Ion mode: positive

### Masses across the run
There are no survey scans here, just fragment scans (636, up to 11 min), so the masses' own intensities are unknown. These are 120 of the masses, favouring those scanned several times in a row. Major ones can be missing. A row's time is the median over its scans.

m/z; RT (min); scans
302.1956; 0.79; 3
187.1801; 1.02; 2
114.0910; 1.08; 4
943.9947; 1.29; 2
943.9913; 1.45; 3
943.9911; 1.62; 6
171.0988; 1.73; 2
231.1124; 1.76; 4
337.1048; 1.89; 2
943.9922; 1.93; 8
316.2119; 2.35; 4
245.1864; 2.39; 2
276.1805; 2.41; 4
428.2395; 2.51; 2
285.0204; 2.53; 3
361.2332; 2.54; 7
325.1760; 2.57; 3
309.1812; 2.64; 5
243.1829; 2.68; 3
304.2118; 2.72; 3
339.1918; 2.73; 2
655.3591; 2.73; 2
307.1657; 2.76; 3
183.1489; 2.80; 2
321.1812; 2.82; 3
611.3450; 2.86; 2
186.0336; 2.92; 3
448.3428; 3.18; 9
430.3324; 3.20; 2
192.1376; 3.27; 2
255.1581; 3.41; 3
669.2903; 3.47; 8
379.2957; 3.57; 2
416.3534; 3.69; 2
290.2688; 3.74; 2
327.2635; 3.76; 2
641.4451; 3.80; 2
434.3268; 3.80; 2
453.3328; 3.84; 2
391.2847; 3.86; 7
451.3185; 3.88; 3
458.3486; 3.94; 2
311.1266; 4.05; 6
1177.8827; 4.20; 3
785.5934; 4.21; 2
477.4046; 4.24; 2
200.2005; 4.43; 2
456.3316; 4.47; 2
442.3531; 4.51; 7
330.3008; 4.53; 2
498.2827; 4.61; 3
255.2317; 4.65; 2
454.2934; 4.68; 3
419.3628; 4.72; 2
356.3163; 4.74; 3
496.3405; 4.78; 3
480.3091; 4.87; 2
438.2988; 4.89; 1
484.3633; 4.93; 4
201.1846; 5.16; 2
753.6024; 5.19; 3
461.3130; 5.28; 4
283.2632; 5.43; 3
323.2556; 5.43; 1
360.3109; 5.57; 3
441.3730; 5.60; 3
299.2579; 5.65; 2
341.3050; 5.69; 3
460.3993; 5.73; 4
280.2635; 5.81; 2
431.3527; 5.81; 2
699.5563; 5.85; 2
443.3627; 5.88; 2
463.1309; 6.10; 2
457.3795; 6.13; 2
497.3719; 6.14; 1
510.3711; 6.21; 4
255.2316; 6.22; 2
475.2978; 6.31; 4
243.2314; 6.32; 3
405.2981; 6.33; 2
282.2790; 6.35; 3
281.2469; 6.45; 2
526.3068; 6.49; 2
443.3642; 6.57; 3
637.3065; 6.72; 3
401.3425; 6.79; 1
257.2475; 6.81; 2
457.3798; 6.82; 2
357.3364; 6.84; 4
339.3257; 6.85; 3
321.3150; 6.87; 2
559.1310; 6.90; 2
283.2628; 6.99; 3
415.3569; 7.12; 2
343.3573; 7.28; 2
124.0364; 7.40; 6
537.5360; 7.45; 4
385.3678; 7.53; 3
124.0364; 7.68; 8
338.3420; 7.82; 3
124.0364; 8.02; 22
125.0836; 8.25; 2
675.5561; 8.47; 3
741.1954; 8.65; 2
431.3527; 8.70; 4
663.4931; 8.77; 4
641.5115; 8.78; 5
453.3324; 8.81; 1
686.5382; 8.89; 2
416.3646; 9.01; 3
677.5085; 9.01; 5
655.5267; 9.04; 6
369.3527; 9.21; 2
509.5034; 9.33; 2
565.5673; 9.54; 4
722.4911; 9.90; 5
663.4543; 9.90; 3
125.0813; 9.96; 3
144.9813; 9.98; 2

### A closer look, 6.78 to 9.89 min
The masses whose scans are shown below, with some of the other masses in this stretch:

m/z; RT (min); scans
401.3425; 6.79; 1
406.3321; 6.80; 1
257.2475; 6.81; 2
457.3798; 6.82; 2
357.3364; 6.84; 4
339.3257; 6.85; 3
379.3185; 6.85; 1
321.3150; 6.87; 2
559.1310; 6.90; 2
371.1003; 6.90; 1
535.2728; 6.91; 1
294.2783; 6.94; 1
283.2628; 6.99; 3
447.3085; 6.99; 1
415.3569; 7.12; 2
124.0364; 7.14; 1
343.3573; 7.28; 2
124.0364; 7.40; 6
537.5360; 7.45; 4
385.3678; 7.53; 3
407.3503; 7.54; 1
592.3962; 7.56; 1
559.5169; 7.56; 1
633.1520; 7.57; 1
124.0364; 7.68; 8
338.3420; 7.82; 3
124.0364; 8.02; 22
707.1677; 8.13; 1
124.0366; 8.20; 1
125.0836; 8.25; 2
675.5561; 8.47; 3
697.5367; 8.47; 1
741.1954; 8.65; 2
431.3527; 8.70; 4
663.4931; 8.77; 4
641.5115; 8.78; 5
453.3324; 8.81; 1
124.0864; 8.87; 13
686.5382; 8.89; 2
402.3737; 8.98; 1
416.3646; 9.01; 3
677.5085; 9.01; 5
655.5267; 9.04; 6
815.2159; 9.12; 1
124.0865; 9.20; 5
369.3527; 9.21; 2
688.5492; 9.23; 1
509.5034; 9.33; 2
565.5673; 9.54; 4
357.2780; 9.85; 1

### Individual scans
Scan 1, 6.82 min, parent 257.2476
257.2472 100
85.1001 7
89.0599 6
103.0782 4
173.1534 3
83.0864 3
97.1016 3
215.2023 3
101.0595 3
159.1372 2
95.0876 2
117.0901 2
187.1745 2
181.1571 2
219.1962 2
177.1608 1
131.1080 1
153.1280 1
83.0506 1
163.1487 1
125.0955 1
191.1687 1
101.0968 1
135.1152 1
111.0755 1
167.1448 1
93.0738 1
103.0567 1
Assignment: Composition C16H33O2+; not identified further. Estimated probability 1.00.
Candidates for C16H32O2 [M+H]+, with the chance of each: Methyl pentadecanoate, CCCCCCCCCCCCCCC(=O)OC (0.21); Ethyl myristate, CCCCCCCCCCCCCC(=O)OCC (0.10); Palmitic acid, CCCCCCCCCCCCCCCC(=O)O (0.05); none of these (0.64)
Annotated peaks: 83.0864: C6H11+; 85.1001: C6H13+; 97.1016: C7H13+; 101.0595: C5H9O2+; 101.0968: C6H13O+; 117.0901: C6H13O2+; 125.0955: C8H13O+; 159.1372: C9H19O2+; 173.1534: C10H21O2+; 257.2472: precursor

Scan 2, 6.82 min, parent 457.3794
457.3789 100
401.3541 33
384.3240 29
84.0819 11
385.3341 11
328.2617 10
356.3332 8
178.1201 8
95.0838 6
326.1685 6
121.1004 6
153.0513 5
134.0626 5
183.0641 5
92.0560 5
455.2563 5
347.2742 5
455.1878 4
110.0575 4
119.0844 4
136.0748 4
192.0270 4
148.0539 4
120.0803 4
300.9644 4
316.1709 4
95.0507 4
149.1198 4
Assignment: Low-mass fragments fit 121.1004 C9H13+, 120.0803 C8H10N+. Formula: undetermined. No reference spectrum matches.

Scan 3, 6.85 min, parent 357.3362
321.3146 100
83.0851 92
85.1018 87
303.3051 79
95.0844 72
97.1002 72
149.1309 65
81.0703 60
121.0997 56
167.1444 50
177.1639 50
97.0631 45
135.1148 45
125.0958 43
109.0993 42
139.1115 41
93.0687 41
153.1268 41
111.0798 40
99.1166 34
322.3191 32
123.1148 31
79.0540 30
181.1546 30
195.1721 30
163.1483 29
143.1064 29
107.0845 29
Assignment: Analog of 16-hydroxypalmitic acid (O=C(O)CCCCCCCCCCCCCCCO); mass difference +84.0939, +C6H12. Likely C22H44O3, observed as [M+H]+. The link is tentative.
Annotated peaks: 79.0540: C6H7+; 81.0703: C6H9+; 83.0851: C6H11+; 85.1018: C6H13+; 93.0687: C7H9+; 95.0844: C7H11+; 97.1002: C7H13+; 107.0845: C8H11+; 111.0798: C7H11O+; 125.0958: C8H13O+; 139.1115: C9H15O+; 143.1064: C8H15O2+; 153.1268: C10H17O+; 163.1483: C12H19+; 177.1639: C13H21+; 303.3051: C22H39+; 321.3146: C22H41O+

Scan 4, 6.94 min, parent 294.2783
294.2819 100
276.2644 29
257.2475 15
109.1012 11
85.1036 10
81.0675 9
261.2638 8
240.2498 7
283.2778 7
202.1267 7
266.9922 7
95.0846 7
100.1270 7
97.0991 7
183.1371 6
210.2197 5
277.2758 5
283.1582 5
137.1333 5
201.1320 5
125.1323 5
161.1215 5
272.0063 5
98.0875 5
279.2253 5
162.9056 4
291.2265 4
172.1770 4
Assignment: Low-mass fragments fit 137.1333 C10H17+, 125.1323 C9H17+, 109.1012 C8H13+. Formula: undetermined. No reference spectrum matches.

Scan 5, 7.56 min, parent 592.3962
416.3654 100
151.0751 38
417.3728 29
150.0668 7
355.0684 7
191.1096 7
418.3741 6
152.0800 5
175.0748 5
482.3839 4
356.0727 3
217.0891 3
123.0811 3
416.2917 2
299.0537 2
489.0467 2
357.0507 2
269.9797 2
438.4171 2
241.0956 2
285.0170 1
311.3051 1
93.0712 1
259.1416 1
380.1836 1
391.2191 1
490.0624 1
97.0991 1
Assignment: Mass differences fit C6H8O6 to 416.3654. Formula candidates: C32H54N3O7+ 0.09. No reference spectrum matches.

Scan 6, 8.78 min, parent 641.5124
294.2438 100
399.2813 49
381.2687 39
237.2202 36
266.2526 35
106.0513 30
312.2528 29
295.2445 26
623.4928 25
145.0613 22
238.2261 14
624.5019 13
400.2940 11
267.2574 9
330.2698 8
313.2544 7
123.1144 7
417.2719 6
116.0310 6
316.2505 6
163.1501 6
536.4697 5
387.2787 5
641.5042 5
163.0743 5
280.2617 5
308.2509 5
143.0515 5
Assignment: Tentative composition C36H69N2O7+. A better scan would help confirm this.

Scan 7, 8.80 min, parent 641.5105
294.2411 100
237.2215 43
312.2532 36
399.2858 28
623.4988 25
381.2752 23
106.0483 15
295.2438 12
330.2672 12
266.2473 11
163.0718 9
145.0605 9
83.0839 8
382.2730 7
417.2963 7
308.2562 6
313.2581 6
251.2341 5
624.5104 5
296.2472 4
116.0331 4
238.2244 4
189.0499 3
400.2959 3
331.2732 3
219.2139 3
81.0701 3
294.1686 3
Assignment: Likely formula C36H68N2O7 ([M+H]+, ion C36H69N2O7+). Estimated probability 0.98.
Candidates for C36H68N2O7 [M+H]+, with the chance of each: Topostin D (D640), CCCCCCCCCCCCCC(CC(=O)NCC(=O)NC(CO)C(=O)O)OC(=O)CCCCCCCCCCCC(C)C (0.14); CC(C)CCCCCCCCCCCC(=O)OC(CCCCCCCCCCC(C)C)CC(=O)NCC(=O)NC(CO)C(=O)O (0.14); NAGlySer 15:0/16:0, CCCCCCCCCCCCCCC(=O)OC(CCCCCCCC)CCCCCCC(=O)NCC(=O)NC(CO)C(=O)O (0.04); none of these (0.68)
Annotated peaks: 116.0331: C4H6NO3+; 145.0605: C5H9N2O3+; 163.0718: C5H11N2O4+; 237.2215: C16H29O+; 266.2473: C17H32NO+; 294.2411: C18H32NO2+; 308.2562: C19H34NO2+; 312.2532: C18H34NO3+; 330.2672: C21H34N2O+•; 381.2752: C21H37N2O4+; 399.2858: C21H39N2O5+; 417.2963: C21H41N2O6+; 623.4988: C36H67N2O6+

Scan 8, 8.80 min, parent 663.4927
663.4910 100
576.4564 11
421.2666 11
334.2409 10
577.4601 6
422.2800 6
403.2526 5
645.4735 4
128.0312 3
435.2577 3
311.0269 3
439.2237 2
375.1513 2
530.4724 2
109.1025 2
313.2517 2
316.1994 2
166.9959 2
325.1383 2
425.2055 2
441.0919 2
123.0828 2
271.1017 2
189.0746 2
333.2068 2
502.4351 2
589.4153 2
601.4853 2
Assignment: Comes out with scan 7, and together they fit one molecule, C36H68N2O7, as [M+H]+ there and [M+Na]+ here. So this ion is probably C36H68N2NaO7+.
Candidates for C36H68N2O7 [M+Na]+, with the chance of each: CC(C)CCCCCCCCCCCC(=O)OC(CCCCCCCCCCC(C)C)CC(=O)NCC(=O)NC(CO)C(=O)O (0.39); none of these (0.61)
Annotated peaks: 128.0312: C3H7NNaO3+; 166.9959: C5H4NaO5+; 189.0746: C8H13O5+; 333.2068: C20H29O4+; 334.2409: C23H30N2+•; 421.2666: C21H38N2NaO5+; 435.2577: C22H38NNaO6+•; 530.4724: C35H62O3+•; 576.4564: C33H63NNaO5+; 577.4601: C34H61N2O5+; 589.4153: C32H58N2NaO6+; 663.4910: precursor

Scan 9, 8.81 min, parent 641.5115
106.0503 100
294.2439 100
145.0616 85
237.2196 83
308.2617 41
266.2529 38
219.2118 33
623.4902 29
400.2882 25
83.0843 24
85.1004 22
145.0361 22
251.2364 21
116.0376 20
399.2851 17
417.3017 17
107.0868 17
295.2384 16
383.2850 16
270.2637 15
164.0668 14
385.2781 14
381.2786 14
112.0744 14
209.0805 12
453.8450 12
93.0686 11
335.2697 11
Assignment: Likely formula C36H68N2O7 ([M+H]+, ion C36H69N2O7+). Estimated probability 0.99.
Candidates for C36H68N2O7 [M+H]+, with the chance of each: NAGlySer 15:0/16:0, CCCCCCCCCCCCCCC(=O)OC(CCCCCCCC)CCCCCCC(=O)NCC(=O)NC(CO)C(=O)O (0.25); CC(C)CCCCCCCCCCCC(=O)OC(CCCCCCCCCCC(C)C)CC(=O)NCC(=O)NC(CO)C(=O)O (0.13); Topostin D (D640), CCCCCCCCCCCCCC(CC(=O)NCC(=O)NC(CO)C(=O)O)OC(=O)CCCCCCCCCCCC(C)C (0.10); none of these (0.52)
Annotated peaks: 83.0843: C6H11+; 85.1004: C6H13+; 106.0503: C3H8NO3+; 116.0376: C7H4N2+•; 145.0616: C5H9N2O3+; 209.0805: C11H13O4+; 219.2118: C16H27+; 237.2196: C16H29O+; 251.2364: C17H31O+; 294.2439: C18H32NO2+; 295.2384: C17H31N2O2+; 335.2697: C20H35N2O2+; 399.2851: C21H39N2O5+

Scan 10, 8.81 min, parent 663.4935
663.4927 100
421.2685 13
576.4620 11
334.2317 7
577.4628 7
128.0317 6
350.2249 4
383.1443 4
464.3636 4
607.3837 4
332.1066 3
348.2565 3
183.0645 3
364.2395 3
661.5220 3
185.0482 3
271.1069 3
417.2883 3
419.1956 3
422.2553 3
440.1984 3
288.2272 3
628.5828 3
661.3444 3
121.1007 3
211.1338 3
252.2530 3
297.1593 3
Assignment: Comes out with scan 7, and the two masses fit one molecule, C36H68N2O7, as [M+H]+ there and [M+Na]+ here. [M+Na]+ of C36H68N2O7; a weak lead is CCCCCCCCCCCCCCCCCC(=O)OC(CCCCCC)CCCCCC(=O)NCC(=O)NC(CO)C(=O)O or something close to it. Another ion of the same compound would help confirm this. Estimated probability 0.52.
Annotated peaks: 121.1007: C9H13+; 128.0317: C3H7NNaO3+; 183.0645: C9H11O4+; 185.0482: C11H7NO2+•; 211.1338: C12H19O3+; 348.2565: C24H32N2+•; 350.2249: C24H30O2+•; 364.2395: C25H32O2+•; 421.2685: C21H38N2NaO5+; 464.3636: C27H48N2O4+•; 663.4927: precursor

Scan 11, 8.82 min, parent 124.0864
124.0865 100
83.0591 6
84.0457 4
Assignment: Composition C6H10N3+; not identified further. A better scan would help confirm this.

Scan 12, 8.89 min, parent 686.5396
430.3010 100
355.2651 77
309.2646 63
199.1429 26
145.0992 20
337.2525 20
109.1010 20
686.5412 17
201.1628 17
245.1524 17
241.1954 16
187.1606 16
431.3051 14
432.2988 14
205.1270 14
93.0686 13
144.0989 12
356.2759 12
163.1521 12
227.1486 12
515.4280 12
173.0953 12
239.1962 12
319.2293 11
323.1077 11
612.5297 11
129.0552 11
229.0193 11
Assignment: Low-mass fragments fit 129.0552 C6H9O3+, 109.1010 C8H13+. Formula: undetermined. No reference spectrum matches.

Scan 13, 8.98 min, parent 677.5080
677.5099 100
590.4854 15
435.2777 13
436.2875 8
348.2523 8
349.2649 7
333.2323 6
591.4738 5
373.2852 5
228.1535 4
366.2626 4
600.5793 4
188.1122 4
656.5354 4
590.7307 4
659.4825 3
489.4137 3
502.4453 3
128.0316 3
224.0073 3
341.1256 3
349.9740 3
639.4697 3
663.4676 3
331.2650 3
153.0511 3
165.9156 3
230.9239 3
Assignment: Tentative composition C37H70N2NaO7+. Estimated probability 0.56.
Candidates for C37H70N2O7 [M+Na]+, with the chance of each: CC(C)CCCCCCCCCCCC(=O)OC(CCCCCCCCCCCC(C)C)CC(=O)NCC(=O)NC(CO)C(=O)O (0.39); none of these (0.61)
Annotated peaks: 128.0316: C3H7NNaO3+; 331.2650: C22H35O2+; 333.2323: C23H29N2+; 349.2649: C24H33N2+; 489.4137: C28H57O6+; 502.4453: C29H60NO5+; 677.5099: precursor

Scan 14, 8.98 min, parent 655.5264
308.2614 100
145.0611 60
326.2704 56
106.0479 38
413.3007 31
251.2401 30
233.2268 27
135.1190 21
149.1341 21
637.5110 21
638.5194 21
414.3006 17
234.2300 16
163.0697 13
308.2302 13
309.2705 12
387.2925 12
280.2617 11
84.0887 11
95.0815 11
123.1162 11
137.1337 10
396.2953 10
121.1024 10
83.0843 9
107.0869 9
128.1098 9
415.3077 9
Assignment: Composition C37H71N2O7+; not identified further.

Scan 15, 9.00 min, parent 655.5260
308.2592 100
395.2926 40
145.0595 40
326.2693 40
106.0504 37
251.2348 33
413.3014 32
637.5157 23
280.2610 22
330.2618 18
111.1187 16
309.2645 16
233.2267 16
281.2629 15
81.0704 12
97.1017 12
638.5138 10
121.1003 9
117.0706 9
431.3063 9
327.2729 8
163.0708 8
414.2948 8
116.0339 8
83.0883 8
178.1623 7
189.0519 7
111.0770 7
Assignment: Likely formula C37H70N2O7 ([M+H]+, ion C37H71N2O7+). Estimated probability 0.97. Likely class: Carboxylic acids and derivatives.
Annotated peaks: 81.0704: C6H9+; 97.1017: C7H13+; 106.0504: C3H8NO3+; 116.0339: C4H6NO3+; 117.0706: C9H9+; 121.1003: C9H13+; 145.0595: C5H9N2O3+; 163.0708: C5H11N2O4+; 233.2267: C17H29+; 308.2592: C19H34NO2+; 326.2693: C19H36NO3+; 330.2618: C18H36NO4+; 395.2926: C22H39N2O4+; 413.3014: C22H41N2O5+; 637.5157: C37H69N2O6+

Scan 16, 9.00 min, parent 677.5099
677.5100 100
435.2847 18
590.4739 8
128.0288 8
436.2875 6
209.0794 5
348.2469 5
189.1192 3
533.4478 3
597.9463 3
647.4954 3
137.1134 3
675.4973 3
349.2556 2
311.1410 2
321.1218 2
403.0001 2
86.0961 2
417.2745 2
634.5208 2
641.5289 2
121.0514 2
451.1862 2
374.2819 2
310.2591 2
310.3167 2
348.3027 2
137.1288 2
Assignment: Appears at about the same time as scan 15, and the two masses fit one molecule, C37H70N2O7, as [M+H]+ there and [M+Na]+ here. [M+Na]+ of C37H70N2O7; a weak lead is NAGlySer 15:0/17:0, CCCCCCCCCCCCCCC(=O)OC(CCCCCCCC)CCCCCCCC(=O)NCC(=O)NC(CO)C(=O)O or something close to it. Another ion of the same compound would help confirm this. Estimated probability 0.68.
Annotated peaks: 86.0961: C5H12N+; 121.0514: C7H7NO+•; 348.3027: C23H40O2+•; 349.2556: C18H37O6+; 417.2745: C22H38N2NaO4+; 435.2847: C22H40N2NaO5+; 533.4478: C36H57N2O+; 647.4954: C36H68N2NaO6+; 677.5100: precursor

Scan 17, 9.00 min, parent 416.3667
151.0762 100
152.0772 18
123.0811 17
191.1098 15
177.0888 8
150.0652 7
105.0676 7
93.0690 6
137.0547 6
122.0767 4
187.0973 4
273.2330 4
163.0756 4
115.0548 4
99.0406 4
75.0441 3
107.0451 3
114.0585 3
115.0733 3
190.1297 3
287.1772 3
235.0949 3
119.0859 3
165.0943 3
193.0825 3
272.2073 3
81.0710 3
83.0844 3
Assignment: Low-mass fragments fit 151.0762 C9H11O2+, 123.0811 C8H11O+. Formula: undetermined. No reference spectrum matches.

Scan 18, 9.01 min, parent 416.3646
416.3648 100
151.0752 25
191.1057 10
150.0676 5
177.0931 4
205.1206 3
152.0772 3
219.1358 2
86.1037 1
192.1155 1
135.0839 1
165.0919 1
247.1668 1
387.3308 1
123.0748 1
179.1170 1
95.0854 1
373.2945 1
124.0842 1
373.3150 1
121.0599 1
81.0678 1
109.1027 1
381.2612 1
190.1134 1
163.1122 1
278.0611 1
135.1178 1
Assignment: Formula candidates: C24H51NO2P+ 0.10. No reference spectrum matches.

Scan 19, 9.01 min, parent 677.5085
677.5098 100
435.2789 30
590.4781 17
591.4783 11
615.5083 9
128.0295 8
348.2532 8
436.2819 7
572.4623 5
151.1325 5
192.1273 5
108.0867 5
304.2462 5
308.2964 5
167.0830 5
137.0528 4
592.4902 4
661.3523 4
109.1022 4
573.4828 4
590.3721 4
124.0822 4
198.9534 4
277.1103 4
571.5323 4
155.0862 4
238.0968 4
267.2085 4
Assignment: Elutes with scan 15, and together they fit one molecule, C37H70N2O7, as [M+H]+ there and [M+Na]+ here. The ion is then C37H70N2NaO7+.

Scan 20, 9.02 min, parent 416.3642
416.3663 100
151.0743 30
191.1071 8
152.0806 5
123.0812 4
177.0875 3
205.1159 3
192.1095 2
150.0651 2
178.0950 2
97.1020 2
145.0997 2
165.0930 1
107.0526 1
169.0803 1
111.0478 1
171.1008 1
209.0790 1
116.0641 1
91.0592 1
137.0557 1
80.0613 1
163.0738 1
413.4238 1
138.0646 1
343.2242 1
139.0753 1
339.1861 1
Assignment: Low-mass fragments fit 123.0812 C8H11O+, 97.1020 C7H13+. Formula candidates: C26H46N3O+ 0.13. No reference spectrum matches.

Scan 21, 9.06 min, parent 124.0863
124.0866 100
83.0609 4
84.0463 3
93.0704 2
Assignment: Composition C6H10N3+; not identified further. A better scan would help confirm this.

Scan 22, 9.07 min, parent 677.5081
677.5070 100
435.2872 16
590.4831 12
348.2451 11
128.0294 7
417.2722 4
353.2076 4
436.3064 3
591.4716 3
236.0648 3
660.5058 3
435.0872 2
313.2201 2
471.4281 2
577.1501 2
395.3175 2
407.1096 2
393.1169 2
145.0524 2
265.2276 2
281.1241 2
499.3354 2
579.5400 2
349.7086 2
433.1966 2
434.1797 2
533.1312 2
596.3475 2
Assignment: Comes out with scan 15, and the two masses fit one molecule, C37H70N2O7, as [M+H]+ there and [M+Na]+ here. So this ion is probably C37H70N2NaO7+.
Candidates for C37H70N2O7 [M+Na]+, with the chance of each: CC(C)CCCCCCCCCCCC(=O)OC(CCCCCCCCCCCC(C)C)CC(=O)NCC(=O)NC(CO)C(=O)O (0.39); none of these (0.61)
Annotated peaks: 145.0524: C9H7NO+•; 265.2276: C16H29N2O+; 348.2451: C25H32O+•; 395.3175: C24H43O4+; 417.2722: C22H38N2NaO4+; 436.3064: C25H42NO5+; 660.5058: C37H69N2NaO6+•; 677.5070: precursor

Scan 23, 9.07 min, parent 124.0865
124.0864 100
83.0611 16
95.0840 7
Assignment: Tentative composition C6H10N3+. A better scan would help confirm this. Estimated probability 0.89.
Annotated peaks: 83.0611: C4H7N2+; 124.0864: precursor

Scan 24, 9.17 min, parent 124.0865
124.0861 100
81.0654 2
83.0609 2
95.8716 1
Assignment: Tentative composition C6H10N3+.

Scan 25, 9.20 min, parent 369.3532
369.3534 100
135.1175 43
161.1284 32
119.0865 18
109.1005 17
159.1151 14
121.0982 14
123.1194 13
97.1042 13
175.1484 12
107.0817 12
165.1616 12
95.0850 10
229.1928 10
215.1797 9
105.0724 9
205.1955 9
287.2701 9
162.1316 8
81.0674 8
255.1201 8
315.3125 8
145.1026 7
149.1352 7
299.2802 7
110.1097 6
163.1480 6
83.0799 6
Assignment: Tentative composition C27H45+.

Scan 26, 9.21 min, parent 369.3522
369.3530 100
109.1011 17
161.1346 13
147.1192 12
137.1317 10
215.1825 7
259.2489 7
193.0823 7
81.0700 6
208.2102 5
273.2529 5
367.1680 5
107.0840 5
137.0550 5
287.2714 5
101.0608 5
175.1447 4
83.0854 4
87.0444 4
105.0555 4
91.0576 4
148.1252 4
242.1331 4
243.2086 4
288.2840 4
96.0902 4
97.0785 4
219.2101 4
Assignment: Composition C27H45+; not identified further. A better scan would help confirm this.

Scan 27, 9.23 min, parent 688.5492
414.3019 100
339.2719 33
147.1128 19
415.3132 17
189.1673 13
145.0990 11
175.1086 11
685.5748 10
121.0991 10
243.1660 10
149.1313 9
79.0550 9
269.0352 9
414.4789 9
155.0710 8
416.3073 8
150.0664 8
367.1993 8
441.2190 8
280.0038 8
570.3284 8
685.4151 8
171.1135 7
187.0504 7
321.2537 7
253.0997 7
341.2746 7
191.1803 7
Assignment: Low-mass fragments fit 155.0710 C8H11O3+, 79.0550 C6H7+. Formula: undetermined. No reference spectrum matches.

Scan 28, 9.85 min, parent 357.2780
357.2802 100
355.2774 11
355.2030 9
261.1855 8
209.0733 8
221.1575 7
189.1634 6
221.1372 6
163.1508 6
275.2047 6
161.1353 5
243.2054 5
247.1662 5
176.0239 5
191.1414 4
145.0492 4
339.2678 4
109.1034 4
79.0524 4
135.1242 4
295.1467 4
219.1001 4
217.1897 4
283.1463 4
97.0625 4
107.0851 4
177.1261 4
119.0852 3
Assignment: Tentative composition C24H37O2+.

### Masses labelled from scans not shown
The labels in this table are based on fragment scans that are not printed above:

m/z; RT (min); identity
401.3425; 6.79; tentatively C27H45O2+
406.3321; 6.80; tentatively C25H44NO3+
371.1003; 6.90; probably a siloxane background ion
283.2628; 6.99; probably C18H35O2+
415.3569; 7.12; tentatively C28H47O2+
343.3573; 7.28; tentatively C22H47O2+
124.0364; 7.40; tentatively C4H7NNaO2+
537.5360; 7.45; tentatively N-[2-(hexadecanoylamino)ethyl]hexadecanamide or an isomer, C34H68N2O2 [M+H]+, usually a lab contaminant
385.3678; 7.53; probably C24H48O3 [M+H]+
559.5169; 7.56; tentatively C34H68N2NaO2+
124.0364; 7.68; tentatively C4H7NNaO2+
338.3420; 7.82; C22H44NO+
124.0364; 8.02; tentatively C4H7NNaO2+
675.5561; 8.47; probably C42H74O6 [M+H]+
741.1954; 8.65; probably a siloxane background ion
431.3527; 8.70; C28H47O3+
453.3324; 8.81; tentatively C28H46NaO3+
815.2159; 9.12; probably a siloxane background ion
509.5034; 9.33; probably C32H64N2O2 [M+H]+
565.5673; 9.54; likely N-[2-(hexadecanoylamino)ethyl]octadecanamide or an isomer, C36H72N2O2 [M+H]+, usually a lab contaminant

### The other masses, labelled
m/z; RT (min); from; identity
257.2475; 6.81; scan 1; C16H33O2+
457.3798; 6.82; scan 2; unknown
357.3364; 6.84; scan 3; probably C22H44O3 [M+H]+
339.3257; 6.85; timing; probably [M+H-H2O]+ of the molecule that gives 357.3364 (C22H44O3)
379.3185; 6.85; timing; probably [M+Na]+ of the molecule that gives 357.3364 (C22H44O3)
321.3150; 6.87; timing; probably [M+H-2H2O]+ of the molecule that gives 357.3364 (C22H44O3)
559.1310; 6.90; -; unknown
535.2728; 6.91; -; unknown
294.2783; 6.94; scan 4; unknown
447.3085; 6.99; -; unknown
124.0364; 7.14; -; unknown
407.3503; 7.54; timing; probably [M+Na]+ of the molecule that gives 385.3678 (C24H48O3)
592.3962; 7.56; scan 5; unknown
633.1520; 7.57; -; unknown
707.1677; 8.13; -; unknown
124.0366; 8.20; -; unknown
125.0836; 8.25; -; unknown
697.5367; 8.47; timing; probably [M+Na]+ of the molecule that gives 675.5561 (C42H74O6)
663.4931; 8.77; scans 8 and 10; tentatively CCCCCCCCCCCCCCCCCC(=O)OC(CCCCCC)CCCCCC(=O)NCC(=O)NC(CO)C(=O)O or an isomer, C36H68N2O7 [M+Na]+
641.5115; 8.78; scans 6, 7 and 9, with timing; probably [M+H]+ of the molecule that gives 663.4931 (C36H68N2O7)
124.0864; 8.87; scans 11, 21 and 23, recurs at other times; probably C6H10N3+ (perhaps background, or a peak's tail)
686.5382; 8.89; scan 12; unknown
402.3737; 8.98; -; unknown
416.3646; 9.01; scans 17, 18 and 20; unknown
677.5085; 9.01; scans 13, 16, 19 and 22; tentatively NAGlySer 15:0/17:0 or an isomer, C37H70N2O7 [M+Na]+
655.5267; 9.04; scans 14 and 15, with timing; probably [M+H]+ of the molecule that gives 677.5085 (tentatively NAGlySer 15:0/17:0 or an isomer)
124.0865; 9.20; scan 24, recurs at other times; tentatively C6H10N3+ (perhaps background, or a peak's tail)
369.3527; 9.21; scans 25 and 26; tentatively C27H45+
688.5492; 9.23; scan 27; unknown
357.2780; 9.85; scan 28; tentatively C24H37O2+

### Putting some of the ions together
- At 6.84 min, 4 masses probably come from one molecule, C22H44O3: 357.3364 [M+H]+, 379.3185 [M+Na]+, 339.3257 [M+H-H2O]+ and 321.3150 [M+H-2H2O]+.
- At 7.53 min, 2 masses probably come from one molecule, C24H48O3: 385.3678 [M+H]+ and 407.3503 [M+Na]+.
- At 8.47 min, 2 masses probably come from one molecule, C42H74O6: 675.5561 [M+H]+ and 697.5367 [M+Na]+.
- At 8.77 min, 2 masses probably come from one molecule, tentatively CCCCCCCCCCCCCCCCCC(=O)OC(CCCCCC)CCCCCC(=O)NCC(=O)NC(CO)C(=O)O or an isomer (C36H68N2O7): 663.4931 [M+Na]+ and 641.5115 [M+H]+.
- At 9.01 min, 2 masses probably come from one molecule, tentatively NAGlySer 15:0/17:0 or an isomer (C37H70N2O7): 677.5085 [M+Na]+ and 655.5267 [M+H]+.